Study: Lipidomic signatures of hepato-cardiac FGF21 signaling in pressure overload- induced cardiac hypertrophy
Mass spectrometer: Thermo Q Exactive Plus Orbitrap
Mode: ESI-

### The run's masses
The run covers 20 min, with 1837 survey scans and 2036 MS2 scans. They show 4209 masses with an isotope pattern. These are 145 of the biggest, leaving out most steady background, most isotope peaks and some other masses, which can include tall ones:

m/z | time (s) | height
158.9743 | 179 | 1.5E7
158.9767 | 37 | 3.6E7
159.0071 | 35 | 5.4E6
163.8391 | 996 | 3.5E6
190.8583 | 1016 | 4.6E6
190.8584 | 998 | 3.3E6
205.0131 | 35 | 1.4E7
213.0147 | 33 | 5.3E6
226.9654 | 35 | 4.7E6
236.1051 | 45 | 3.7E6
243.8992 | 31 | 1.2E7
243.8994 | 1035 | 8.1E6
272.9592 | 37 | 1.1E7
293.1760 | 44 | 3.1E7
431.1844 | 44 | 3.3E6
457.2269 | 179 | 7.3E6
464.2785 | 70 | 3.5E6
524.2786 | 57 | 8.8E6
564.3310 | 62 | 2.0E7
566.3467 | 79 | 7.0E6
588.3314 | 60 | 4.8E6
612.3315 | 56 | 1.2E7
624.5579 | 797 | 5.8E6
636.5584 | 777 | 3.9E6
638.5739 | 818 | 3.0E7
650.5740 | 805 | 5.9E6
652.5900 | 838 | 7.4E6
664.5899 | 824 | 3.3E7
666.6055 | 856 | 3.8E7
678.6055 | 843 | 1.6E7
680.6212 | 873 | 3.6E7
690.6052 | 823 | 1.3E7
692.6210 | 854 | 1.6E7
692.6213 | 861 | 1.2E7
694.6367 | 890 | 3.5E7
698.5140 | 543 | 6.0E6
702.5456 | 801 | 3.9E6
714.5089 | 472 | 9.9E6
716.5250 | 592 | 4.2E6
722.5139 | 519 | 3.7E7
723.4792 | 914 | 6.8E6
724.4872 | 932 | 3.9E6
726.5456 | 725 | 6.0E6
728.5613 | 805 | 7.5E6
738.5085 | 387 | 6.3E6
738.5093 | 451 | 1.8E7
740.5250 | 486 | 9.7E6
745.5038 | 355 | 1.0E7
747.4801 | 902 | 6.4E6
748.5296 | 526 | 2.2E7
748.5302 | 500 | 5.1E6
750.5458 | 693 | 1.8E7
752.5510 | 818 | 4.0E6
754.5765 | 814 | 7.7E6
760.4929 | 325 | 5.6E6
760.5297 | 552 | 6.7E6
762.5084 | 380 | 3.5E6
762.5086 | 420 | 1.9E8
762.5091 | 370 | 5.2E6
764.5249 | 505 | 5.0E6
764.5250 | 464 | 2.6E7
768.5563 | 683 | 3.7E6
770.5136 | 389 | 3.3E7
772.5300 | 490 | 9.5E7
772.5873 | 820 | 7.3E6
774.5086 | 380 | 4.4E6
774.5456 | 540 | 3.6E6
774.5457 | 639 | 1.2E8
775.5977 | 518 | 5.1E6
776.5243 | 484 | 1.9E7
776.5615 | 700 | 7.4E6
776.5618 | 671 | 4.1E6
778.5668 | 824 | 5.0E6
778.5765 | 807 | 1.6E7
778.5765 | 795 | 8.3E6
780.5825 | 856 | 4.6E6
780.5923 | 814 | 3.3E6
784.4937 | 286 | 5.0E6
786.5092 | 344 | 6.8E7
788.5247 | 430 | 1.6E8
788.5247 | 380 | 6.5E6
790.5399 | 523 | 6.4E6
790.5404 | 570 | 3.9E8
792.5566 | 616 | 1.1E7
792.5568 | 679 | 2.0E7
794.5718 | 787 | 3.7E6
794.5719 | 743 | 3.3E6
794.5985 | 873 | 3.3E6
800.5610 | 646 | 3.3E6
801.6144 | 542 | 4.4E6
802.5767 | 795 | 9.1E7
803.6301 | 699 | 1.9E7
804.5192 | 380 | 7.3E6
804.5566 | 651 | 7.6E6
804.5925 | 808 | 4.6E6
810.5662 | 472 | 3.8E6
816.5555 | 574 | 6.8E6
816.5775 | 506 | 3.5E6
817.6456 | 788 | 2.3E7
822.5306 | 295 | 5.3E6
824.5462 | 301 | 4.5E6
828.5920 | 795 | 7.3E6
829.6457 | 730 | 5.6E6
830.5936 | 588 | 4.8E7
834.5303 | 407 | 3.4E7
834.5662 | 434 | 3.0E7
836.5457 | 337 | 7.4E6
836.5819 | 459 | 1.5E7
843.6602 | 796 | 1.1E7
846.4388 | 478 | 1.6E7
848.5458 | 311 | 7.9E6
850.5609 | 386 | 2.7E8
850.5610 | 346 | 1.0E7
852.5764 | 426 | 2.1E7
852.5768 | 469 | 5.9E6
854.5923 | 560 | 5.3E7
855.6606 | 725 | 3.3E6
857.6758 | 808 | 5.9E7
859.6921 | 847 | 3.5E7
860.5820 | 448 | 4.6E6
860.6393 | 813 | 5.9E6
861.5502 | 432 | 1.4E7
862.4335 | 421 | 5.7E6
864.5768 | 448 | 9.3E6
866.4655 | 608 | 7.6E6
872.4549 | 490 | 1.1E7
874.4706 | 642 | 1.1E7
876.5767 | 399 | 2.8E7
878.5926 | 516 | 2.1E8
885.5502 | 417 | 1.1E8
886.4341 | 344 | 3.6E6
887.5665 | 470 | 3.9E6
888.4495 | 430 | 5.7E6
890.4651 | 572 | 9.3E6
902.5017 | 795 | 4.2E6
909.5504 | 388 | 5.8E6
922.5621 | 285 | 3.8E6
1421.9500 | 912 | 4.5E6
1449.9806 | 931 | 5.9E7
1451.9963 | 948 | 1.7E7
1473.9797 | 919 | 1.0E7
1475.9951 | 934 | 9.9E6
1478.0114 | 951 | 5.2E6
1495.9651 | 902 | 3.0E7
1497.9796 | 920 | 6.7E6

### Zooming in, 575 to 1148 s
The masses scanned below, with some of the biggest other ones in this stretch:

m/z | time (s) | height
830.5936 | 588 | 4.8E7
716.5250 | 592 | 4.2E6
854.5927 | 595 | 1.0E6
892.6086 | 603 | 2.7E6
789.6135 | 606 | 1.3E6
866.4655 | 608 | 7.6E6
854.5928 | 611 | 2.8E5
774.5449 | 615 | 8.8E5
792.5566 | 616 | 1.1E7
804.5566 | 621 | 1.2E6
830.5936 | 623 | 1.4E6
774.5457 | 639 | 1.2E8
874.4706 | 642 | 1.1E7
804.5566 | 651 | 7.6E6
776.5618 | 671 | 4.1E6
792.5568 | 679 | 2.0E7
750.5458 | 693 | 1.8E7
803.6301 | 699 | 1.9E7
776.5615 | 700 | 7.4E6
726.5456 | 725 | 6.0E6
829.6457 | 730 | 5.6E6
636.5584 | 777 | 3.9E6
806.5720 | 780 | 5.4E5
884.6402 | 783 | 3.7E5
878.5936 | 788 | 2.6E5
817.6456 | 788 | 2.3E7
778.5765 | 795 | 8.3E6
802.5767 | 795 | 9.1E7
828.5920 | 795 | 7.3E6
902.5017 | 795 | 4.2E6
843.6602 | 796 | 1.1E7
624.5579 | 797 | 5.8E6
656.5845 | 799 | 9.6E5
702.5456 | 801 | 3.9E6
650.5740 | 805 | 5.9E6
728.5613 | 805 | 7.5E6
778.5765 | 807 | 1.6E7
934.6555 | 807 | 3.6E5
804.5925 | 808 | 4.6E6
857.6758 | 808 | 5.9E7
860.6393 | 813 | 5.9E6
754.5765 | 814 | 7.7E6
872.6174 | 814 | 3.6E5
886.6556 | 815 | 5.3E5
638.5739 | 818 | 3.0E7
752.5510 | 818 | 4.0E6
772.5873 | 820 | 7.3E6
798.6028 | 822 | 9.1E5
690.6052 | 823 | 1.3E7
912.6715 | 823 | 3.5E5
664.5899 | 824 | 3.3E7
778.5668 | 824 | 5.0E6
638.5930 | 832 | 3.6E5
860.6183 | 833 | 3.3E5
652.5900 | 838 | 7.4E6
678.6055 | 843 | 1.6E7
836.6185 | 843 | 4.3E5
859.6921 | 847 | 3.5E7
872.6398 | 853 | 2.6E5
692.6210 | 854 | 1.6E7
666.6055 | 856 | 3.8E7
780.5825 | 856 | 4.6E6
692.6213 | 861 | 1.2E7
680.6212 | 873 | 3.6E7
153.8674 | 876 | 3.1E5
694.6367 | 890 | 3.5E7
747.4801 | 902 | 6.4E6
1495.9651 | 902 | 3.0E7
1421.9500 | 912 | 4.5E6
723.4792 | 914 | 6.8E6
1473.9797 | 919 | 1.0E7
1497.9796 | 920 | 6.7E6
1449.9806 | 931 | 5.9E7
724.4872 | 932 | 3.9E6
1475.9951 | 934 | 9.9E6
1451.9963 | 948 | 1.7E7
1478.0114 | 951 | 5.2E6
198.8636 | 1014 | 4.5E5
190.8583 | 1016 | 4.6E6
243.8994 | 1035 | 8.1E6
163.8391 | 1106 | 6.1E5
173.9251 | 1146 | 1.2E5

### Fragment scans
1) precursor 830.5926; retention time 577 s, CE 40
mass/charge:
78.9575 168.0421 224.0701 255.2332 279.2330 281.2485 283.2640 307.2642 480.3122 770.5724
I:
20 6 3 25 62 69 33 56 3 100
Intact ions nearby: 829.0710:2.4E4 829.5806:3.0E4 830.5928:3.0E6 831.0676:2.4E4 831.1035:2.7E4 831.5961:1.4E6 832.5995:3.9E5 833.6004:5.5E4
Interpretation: Level 3: PC 36:2 | C44H84NO8P | [M+HCOO]-. Only the total of carbons and double bonds is known.
Peak formulas, by exact mass:
  m/z 307.2642 C20H35O2-
  m/z 283.2640 C18H35O2-
  m/z 281.2485 C18H33O2-
  m/z 279.2330 C18H31O2-
  m/z 255.2332 C16H31O2-
  m/z 168.0421 C4H11NO4P-

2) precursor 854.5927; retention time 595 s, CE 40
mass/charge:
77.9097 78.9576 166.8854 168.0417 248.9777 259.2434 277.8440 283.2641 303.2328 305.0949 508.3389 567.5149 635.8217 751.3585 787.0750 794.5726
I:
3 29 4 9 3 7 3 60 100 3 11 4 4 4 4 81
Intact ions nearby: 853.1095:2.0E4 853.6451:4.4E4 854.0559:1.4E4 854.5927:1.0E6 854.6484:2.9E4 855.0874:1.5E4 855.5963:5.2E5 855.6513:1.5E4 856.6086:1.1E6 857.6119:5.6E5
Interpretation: Level 3: PC 18:0_20:4 | C46H84NO8P | [M+HCOO]-.
Peak formulas, by exact mass:
  m/z 508.3389 C25H51NO7P-
  m/z 303.2328 C20H31O2-
  m/z 283.2641 C18H35O2-
  m/z 259.2434 C19H31-

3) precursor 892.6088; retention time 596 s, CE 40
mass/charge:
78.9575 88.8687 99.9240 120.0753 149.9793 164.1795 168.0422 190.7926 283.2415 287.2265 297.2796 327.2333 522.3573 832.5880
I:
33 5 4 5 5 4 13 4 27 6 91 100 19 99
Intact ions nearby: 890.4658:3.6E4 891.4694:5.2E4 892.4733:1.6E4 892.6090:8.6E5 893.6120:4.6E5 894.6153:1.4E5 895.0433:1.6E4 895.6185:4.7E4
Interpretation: Fragments are those of a phosphatidylcholine. Mass fits PC 19:0_22:6, C49H86NO8P, as [M+HCOO]-.
Peak formulas, by exact mass:
  m/z 327.2333 C22H31O2-
  m/z 297.2796 C19H37O2-
  m/z 168.0422 C4H11NO4P-

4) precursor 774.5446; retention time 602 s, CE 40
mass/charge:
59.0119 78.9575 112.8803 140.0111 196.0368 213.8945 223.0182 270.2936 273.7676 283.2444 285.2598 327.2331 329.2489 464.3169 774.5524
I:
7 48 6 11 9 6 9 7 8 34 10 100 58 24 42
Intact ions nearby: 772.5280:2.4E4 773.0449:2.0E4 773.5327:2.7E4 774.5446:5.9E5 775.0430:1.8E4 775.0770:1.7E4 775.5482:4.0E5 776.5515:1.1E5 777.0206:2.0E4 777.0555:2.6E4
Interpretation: Ion C45H77NO7P-, likely [M-H]- of C45H78NO7P; structure open. Class: Glycerophospholipids.
Peak formulas, by exact mass:
  m/z 774.5524 precursor
  m/z 464.3169 C30H42NO3-
  m/z 329.2489 C22H33O2-
  m/z 327.2331 C22H31O2-
  m/z 196.0368 C5H11NO5P-
  m/z 140.0111 C2H7NO4P-

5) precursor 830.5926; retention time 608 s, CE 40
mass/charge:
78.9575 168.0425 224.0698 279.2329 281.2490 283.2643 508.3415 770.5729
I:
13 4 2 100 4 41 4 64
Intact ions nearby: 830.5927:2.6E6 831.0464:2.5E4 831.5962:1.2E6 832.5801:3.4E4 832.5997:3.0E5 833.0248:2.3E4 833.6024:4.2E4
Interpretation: phosphatidylcholine; PC 18:0_18:2; C44H84NO8P; [M+HCOO]-. Chain lengths come from the fragments; sn-positions and double-bond positions are open.
Peak formulas, by exact mass:
  m/z 508.3415 C25H51NO7P-
  m/z 283.2643 C18H35O2-
  m/z 281.2490 C18H33O2-
  m/z 279.2329 C18H31O2-

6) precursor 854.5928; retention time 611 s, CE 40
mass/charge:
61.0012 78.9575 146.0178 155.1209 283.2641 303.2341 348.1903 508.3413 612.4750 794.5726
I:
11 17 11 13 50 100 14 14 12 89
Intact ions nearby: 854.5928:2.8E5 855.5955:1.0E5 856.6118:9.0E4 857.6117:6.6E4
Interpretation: The fragments point to phosphatidylcholine: PC 18:0_20:4, C46H84NO8P, [M+HCOO]-.
Peak formulas, by exact mass:
  m/z 612.4750 C35H67NO5P-
  m/z 508.3413 C25H51NO7P-
  m/z 283.2641 C18H35O2-

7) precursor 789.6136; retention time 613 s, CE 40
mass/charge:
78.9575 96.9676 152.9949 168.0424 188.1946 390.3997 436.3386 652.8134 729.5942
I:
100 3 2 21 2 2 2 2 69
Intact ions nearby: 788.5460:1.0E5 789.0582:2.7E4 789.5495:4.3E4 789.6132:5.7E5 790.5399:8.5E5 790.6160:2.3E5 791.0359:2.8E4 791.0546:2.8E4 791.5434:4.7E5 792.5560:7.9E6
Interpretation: [M+HCOO]- of SM 37:1;O2, C42H85N2O6P (rule-based lipid annotation). Only the total of carbons and double bonds is known.
Peak formulas, by exact mass:
  m/z 168.0424 C4H11NO4P-

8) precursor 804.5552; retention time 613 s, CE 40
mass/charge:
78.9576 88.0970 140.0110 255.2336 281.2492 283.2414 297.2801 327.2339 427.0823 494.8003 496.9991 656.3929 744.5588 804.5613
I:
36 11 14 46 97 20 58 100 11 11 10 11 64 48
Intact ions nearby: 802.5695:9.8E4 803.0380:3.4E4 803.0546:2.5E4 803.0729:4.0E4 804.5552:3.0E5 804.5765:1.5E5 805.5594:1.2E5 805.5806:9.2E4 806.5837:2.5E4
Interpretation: The fragments point to phosphatidylethanolamine: PE 19:0_22:6, C46H80NO8P, [M-H]-.
Peak formulas, by exact mass:
  m/z 804.5613 precursor
  m/z 297.2801 C19H37O2-
  m/z 281.2492 C18H33O2-
  m/z 255.2336 C16H31O2-
  m/z 140.0110 C2H7NO4P-

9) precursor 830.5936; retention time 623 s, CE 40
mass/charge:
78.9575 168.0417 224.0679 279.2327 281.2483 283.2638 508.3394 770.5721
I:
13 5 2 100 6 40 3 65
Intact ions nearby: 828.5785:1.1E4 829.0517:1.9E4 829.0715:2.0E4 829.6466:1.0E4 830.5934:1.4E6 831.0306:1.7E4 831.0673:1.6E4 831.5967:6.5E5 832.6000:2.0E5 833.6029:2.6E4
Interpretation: phosphatidylcholine; PC 18:0_18:2; C44H84NO8P; [M+HCOO]-. Double-bond positions are not determined.
Peak formulas, by exact mass:
  m/z 283.2638 C18H35O2-
  m/z 281.2483 C18H33O2-
  m/z 279.2327 C18H31O2-

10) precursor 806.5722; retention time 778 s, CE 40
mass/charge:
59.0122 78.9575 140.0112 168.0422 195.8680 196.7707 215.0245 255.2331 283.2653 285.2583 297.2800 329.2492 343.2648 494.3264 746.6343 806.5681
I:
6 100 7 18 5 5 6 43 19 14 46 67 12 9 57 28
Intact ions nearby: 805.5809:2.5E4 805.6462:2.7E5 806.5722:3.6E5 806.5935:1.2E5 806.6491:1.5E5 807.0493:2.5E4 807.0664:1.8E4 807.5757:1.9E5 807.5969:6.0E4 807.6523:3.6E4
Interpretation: phosphatidylethanolamine; PE 19:0_22:5; C46H82NO8P; [M-H]-. Double-bond positions are not determined.
Peak formulas, by exact mass:
  m/z 806.5681 precursor
  m/z 343.2648 C23H35O2-
  m/z 329.2492 C22H33O2-
  m/z 297.2800 C19H37O2-
  m/z 285.2583 C21H33-
  m/z 255.2331 C16H31O2-
  m/z 168.0422 C4H11NO4P-
  m/z 140.0112 C2H7NO4P-

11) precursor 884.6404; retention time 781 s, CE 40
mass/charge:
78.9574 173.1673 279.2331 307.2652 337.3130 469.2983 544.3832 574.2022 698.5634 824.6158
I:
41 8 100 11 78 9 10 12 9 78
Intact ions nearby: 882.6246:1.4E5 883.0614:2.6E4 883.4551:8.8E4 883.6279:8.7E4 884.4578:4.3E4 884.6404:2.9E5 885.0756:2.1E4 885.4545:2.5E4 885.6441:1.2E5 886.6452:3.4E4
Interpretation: [M+HCOO]- of PC 40:3, C48H90NO8P.
Peak formulas, by exact mass:
  m/z 824.6158 C47H87NO8P- (C2H4O2 lost)
  m/z 279.2331 C18H31O2-

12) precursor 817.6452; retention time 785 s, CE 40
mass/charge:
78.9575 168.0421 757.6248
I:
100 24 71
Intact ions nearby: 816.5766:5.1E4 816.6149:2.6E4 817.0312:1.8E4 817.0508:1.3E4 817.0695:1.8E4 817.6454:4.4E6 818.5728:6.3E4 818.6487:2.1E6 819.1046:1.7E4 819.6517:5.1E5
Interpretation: The ion is C45H90N2O8P-. Some main peaks are unassigned, so the spectrum may be mixed.

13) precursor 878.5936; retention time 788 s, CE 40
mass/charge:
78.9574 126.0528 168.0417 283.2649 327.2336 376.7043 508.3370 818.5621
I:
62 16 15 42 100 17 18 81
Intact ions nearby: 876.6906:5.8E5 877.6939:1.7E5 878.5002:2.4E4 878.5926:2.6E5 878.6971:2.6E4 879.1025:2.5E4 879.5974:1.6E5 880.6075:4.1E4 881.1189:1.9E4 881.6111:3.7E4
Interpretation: The ion is C49H85NO10P-. A better scan would help confirm this.

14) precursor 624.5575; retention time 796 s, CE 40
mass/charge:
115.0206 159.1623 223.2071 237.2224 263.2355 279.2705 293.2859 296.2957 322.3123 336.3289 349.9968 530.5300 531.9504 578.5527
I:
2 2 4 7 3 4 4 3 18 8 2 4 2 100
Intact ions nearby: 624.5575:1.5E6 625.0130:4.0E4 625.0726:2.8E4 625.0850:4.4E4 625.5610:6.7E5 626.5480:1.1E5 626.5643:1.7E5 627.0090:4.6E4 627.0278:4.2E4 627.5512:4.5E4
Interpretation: The ion is C38H74NO5-. Class: Sphingolipids.
Peak formulas, by exact mass:
  m/z 578.5527 C37H72NO3- (CH2O2 lost)
  m/z 237.2224 C16H29O-

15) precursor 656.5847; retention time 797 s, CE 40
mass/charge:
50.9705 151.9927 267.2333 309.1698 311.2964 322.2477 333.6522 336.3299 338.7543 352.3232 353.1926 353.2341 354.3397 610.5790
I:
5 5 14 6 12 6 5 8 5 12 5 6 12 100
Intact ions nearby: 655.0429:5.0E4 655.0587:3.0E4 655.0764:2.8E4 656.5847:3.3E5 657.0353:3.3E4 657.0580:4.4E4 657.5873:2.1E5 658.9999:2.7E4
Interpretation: The ion is C39H78NO6-. Class: Sphingolipids.
Peak formulas, by exact mass:
  m/z 610.5790 C38H76NO4- (CH2O2 lost)
  m/z 267.2333 C17H31O2-

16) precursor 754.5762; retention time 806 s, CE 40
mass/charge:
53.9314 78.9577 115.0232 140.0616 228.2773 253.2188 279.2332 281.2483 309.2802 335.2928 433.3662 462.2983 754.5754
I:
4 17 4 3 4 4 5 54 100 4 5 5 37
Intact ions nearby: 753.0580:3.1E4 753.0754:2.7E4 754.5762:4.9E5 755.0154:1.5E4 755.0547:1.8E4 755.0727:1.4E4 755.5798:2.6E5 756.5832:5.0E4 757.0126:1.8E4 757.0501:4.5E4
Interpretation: Ion C43H81NO7P-, likely [M-H]- of C43H82NO7P; structure open. Class: Glycerophospholipids.
Peak formulas, by exact mass:
  m/z 754.5754 precursor
  m/z 462.2983 C23H45NO6P-
  m/z 309.2802 C20H37O2-
  m/z 281.2483 C18H33O2-
  m/z 279.2332 C18H31O2-

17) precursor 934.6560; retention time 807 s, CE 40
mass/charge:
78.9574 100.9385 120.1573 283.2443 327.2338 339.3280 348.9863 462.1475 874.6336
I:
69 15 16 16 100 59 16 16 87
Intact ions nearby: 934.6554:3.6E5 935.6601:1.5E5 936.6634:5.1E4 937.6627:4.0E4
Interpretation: Lipid: PC 22:0_22:6 (C52H92NO8P, [M+HCOO]-). Chain lengths come from the fragments; sn-positions and double-bond positions are open.
Peak formulas, by exact mass:
  m/z 874.6336 C51H89NO8P- (C2H4O2 lost)

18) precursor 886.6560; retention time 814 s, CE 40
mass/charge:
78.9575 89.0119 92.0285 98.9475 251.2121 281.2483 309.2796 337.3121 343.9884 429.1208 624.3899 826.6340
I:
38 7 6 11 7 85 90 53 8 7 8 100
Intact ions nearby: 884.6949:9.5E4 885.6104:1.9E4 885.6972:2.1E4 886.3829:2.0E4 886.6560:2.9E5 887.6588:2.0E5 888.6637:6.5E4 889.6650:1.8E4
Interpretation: Level 3: PC 40:2 | C48H92NO8P | [M+HCOO]-.
Peak formulas, by exact mass:
  m/z 826.6340 C47H89NO8P- (C2H4O2 lost)
  m/z 309.2796 C20H37O2-
  m/z 281.2483 C18H33O2-

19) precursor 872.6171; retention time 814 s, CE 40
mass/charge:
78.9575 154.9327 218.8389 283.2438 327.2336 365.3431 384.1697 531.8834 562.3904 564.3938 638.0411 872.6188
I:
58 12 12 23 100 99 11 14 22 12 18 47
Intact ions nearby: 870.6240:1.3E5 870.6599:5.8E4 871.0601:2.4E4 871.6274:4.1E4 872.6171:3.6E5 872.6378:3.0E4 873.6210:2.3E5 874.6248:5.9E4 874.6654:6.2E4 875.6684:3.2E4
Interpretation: Ion C51H87NO8P-, likely [M-H]- of C51H88NO8P; structure open. Class: Glycerophospholipids.
Peak formulas, by exact mass:
  m/z 872.6188 precursor
  m/z 564.3938 C33H57O5P-•
  m/z 562.3904 C36H52NO4-
  m/z 384.1697 C19H29O6P-•
  m/z 365.3431 C24H45O2-
  m/z 327.2336 C22H31O2-

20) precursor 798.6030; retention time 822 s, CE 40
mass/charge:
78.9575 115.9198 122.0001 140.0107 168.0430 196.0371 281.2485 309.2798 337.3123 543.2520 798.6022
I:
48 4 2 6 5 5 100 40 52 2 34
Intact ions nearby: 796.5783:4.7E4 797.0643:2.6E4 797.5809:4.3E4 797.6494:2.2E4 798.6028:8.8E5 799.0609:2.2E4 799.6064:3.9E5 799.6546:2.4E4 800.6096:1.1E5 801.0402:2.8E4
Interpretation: Fragments are those of a phosphatidylethanolamine. Mass fits PE 40:2, C45H86NO8P, as [M-H]-.
Peak formulas, by exact mass:
  m/z 798.6022 precursor
  m/z 309.2798 C20H37O2-
  m/z 281.2485 C18H33O2-
  m/z 196.0371 C5H11NO5P-
  m/z 168.0430 C4H11NO4P-

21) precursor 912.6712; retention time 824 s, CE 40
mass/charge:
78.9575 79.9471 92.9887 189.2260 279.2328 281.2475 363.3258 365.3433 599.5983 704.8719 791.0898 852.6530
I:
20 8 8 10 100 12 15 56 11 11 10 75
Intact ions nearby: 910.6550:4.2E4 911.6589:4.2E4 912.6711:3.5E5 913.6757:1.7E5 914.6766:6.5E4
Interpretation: The fragments point to phosphatidylcholine: PC 18:2_24:1, C50H94NO8P, [M+HCOO]-.
Peak formulas, by exact mass:
  m/z 599.5983 C38H79O4-
  m/z 363.3258 C24H43O2-
  m/z 281.2475 C18H33O2-
  m/z 279.2328 C18H31O2-

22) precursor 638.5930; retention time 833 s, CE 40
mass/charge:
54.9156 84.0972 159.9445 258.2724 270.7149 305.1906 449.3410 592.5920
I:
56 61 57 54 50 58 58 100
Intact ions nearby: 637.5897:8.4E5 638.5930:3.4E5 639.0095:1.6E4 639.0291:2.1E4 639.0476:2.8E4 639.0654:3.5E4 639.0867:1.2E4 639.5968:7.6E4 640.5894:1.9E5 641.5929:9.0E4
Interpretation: The ion is C39H77N2O4-. The selected precursor is its M+1 isotope peak.

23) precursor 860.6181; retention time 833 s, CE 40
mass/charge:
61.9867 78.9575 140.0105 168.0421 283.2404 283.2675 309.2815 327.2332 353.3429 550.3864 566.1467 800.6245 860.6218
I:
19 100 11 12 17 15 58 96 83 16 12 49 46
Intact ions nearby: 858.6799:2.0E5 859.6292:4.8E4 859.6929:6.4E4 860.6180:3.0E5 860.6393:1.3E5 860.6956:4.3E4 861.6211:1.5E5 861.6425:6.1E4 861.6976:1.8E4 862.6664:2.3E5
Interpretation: The fragments point to phosphatidylethanolamine: PE 22:6_23:0, C50H88NO8P, [M-H]-. Double-bond positions are not determined.
Peak formulas, by exact mass:
  m/z 860.6218 precursor
  m/z 550.3864 C28H57NO7P-
  m/z 353.3429 C23H45O2-
  m/z 327.2332 C22H31O2-
  m/z 168.0421 C4H11NO4P-
  m/z 140.0105 C6H4O4-•

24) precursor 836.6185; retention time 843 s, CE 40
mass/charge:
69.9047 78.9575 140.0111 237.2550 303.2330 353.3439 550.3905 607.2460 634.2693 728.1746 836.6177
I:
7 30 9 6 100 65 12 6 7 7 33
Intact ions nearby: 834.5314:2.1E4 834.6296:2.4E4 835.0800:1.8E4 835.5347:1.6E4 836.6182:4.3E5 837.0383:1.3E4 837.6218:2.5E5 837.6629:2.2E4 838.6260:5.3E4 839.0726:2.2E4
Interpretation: Fragments are those of a phosphatidylethanolamine. Mass fits PE 20:4_23:0, C48H88NO8P, as [M-H]-.
Peak formulas, by exact mass:
  m/z 836.6177 precursor
  m/z 303.2330 C20H31O2-
  m/z 140.0111 C2H7NO4P-

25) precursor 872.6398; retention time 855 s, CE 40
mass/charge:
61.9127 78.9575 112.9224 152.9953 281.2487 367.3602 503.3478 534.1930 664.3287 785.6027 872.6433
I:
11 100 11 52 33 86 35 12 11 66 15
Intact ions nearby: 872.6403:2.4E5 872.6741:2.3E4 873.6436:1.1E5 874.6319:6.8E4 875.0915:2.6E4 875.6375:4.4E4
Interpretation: Best ion formula, uncertain: C48H91NO10P-. A better scan would help confirm this.

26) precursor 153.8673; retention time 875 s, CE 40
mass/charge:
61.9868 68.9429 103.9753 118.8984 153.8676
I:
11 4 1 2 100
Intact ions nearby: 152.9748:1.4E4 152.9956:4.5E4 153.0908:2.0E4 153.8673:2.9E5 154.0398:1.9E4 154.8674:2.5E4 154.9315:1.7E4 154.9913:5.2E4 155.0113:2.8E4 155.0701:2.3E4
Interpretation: Likely inorganic or metal-containing ion.

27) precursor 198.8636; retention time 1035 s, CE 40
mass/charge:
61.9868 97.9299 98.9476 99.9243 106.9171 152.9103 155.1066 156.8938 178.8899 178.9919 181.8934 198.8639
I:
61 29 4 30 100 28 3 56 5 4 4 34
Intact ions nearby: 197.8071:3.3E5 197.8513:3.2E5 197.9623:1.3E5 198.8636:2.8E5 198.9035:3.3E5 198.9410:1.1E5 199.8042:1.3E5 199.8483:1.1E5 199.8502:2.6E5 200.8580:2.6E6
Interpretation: Likely inorganic or metal-containing ion. The spectrum may be mixed.

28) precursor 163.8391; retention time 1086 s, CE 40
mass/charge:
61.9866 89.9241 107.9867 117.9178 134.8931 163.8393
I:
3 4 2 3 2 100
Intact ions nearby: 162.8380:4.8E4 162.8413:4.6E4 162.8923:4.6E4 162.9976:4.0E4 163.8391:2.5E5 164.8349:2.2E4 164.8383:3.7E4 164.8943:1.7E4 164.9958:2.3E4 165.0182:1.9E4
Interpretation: Likely inorganic or metal-containing ion.

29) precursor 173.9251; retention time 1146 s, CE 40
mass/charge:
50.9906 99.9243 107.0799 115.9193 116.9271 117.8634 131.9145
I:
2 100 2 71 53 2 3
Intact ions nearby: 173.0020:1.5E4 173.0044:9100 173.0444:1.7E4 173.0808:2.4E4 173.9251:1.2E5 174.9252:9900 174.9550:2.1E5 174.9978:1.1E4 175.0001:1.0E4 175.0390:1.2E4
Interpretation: Likely metal adduct ion.

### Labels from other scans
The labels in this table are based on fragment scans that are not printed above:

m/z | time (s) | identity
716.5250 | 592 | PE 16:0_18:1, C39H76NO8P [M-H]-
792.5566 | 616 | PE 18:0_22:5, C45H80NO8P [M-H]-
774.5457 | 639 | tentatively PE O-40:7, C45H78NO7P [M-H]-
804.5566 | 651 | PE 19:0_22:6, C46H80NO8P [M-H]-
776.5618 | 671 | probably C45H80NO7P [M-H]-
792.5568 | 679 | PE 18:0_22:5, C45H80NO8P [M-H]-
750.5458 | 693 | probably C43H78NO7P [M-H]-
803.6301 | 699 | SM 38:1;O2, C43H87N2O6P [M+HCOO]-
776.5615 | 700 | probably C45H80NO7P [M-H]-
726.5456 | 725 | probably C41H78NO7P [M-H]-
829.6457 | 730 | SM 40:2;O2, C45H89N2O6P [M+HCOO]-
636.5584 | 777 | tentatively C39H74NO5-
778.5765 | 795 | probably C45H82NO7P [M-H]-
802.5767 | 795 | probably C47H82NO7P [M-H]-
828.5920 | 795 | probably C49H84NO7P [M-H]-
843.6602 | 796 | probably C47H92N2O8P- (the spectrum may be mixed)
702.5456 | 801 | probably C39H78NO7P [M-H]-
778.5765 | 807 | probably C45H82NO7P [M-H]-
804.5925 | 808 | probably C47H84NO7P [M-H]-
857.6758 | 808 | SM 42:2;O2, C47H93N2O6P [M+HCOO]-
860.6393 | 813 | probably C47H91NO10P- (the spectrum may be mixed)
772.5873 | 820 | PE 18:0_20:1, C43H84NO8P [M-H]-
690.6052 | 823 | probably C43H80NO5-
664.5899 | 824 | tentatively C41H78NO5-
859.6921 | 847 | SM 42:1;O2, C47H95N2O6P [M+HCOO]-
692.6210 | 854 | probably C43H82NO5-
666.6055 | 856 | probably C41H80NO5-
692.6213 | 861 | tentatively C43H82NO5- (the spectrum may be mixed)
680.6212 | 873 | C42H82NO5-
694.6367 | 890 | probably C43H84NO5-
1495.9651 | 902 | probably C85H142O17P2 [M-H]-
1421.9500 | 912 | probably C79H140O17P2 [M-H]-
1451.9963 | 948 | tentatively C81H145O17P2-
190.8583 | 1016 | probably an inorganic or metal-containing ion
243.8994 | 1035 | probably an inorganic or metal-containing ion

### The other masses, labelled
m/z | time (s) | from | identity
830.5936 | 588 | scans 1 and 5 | PC 36:2, C44H84NO8P [M+HCOO]-
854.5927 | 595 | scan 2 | PC 18:0_20:4, C46H84NO8P [M+HCOO]-
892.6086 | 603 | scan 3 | PC 19:0_22:6, C49H86NO8P [M+HCOO]-
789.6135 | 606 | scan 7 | SM 37:1;O2, C42H85N2O6P [M+HCOO]-
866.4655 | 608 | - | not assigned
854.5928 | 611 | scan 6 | PC 18:0_20:4, C46H84NO8P [M+HCOO]-
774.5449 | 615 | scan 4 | probably C45H78NO7P [M-H]-
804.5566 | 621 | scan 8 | PE 19:0_22:6, C46H80NO8P [M-H]-
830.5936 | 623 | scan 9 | PC 18:0_18:2, C44H84NO8P [M+HCOO]-
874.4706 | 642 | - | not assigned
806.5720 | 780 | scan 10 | PE 19:0_22:5, C46H82NO8P [M-H]-
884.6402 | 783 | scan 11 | PC 40:3, C48H90NO8P [M+HCOO]-
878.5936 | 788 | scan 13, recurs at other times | probably C49H85NO10P- (perhaps background, or a peak's tail)
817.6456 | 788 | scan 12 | probably C45H90N2O8P- (the spectrum may be mixed)
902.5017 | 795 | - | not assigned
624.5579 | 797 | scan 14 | C38H74NO5-
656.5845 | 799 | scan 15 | C39H78NO6-
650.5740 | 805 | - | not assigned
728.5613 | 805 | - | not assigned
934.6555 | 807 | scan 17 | PC 22:0_22:6, C52H92NO8P [M+HCOO]-
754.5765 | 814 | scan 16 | probably C43H82NO7P [M-H]-
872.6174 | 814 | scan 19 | probably C51H88NO8P [M-H]-
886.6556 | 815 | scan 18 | PC 40:2, C48H92NO8P [M+HCOO]-
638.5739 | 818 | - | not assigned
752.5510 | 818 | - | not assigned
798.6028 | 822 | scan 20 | PE 40:2, C45H86NO8P [M-H]-
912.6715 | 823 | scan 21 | PC 18:2_24:1, C50H94NO8P [M+HCOO]-
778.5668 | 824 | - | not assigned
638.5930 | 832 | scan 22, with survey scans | probably an isotope peak of 637.5898
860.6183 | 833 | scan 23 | PE 22:6_23:0, C50H88NO8P [M-H]-
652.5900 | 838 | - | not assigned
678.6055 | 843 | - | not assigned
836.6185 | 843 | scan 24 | PE 20:4_23:0, C48H88NO8P [M-H]-
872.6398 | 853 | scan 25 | tentatively C48H91NO10P-
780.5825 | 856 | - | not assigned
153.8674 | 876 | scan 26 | probably an inorganic or metal-containing ion
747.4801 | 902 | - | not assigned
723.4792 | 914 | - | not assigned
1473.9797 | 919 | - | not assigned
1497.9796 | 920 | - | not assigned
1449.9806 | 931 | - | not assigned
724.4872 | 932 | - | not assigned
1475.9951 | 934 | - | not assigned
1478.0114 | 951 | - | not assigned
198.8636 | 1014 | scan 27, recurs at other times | probably an inorganic or metal-containing ion (perhaps background, or a peak's tail)
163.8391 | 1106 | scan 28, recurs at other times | probably an inorganic or metal-containing ion (perhaps background, or a peak's tail)
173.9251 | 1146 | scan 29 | probably a metal adduct ion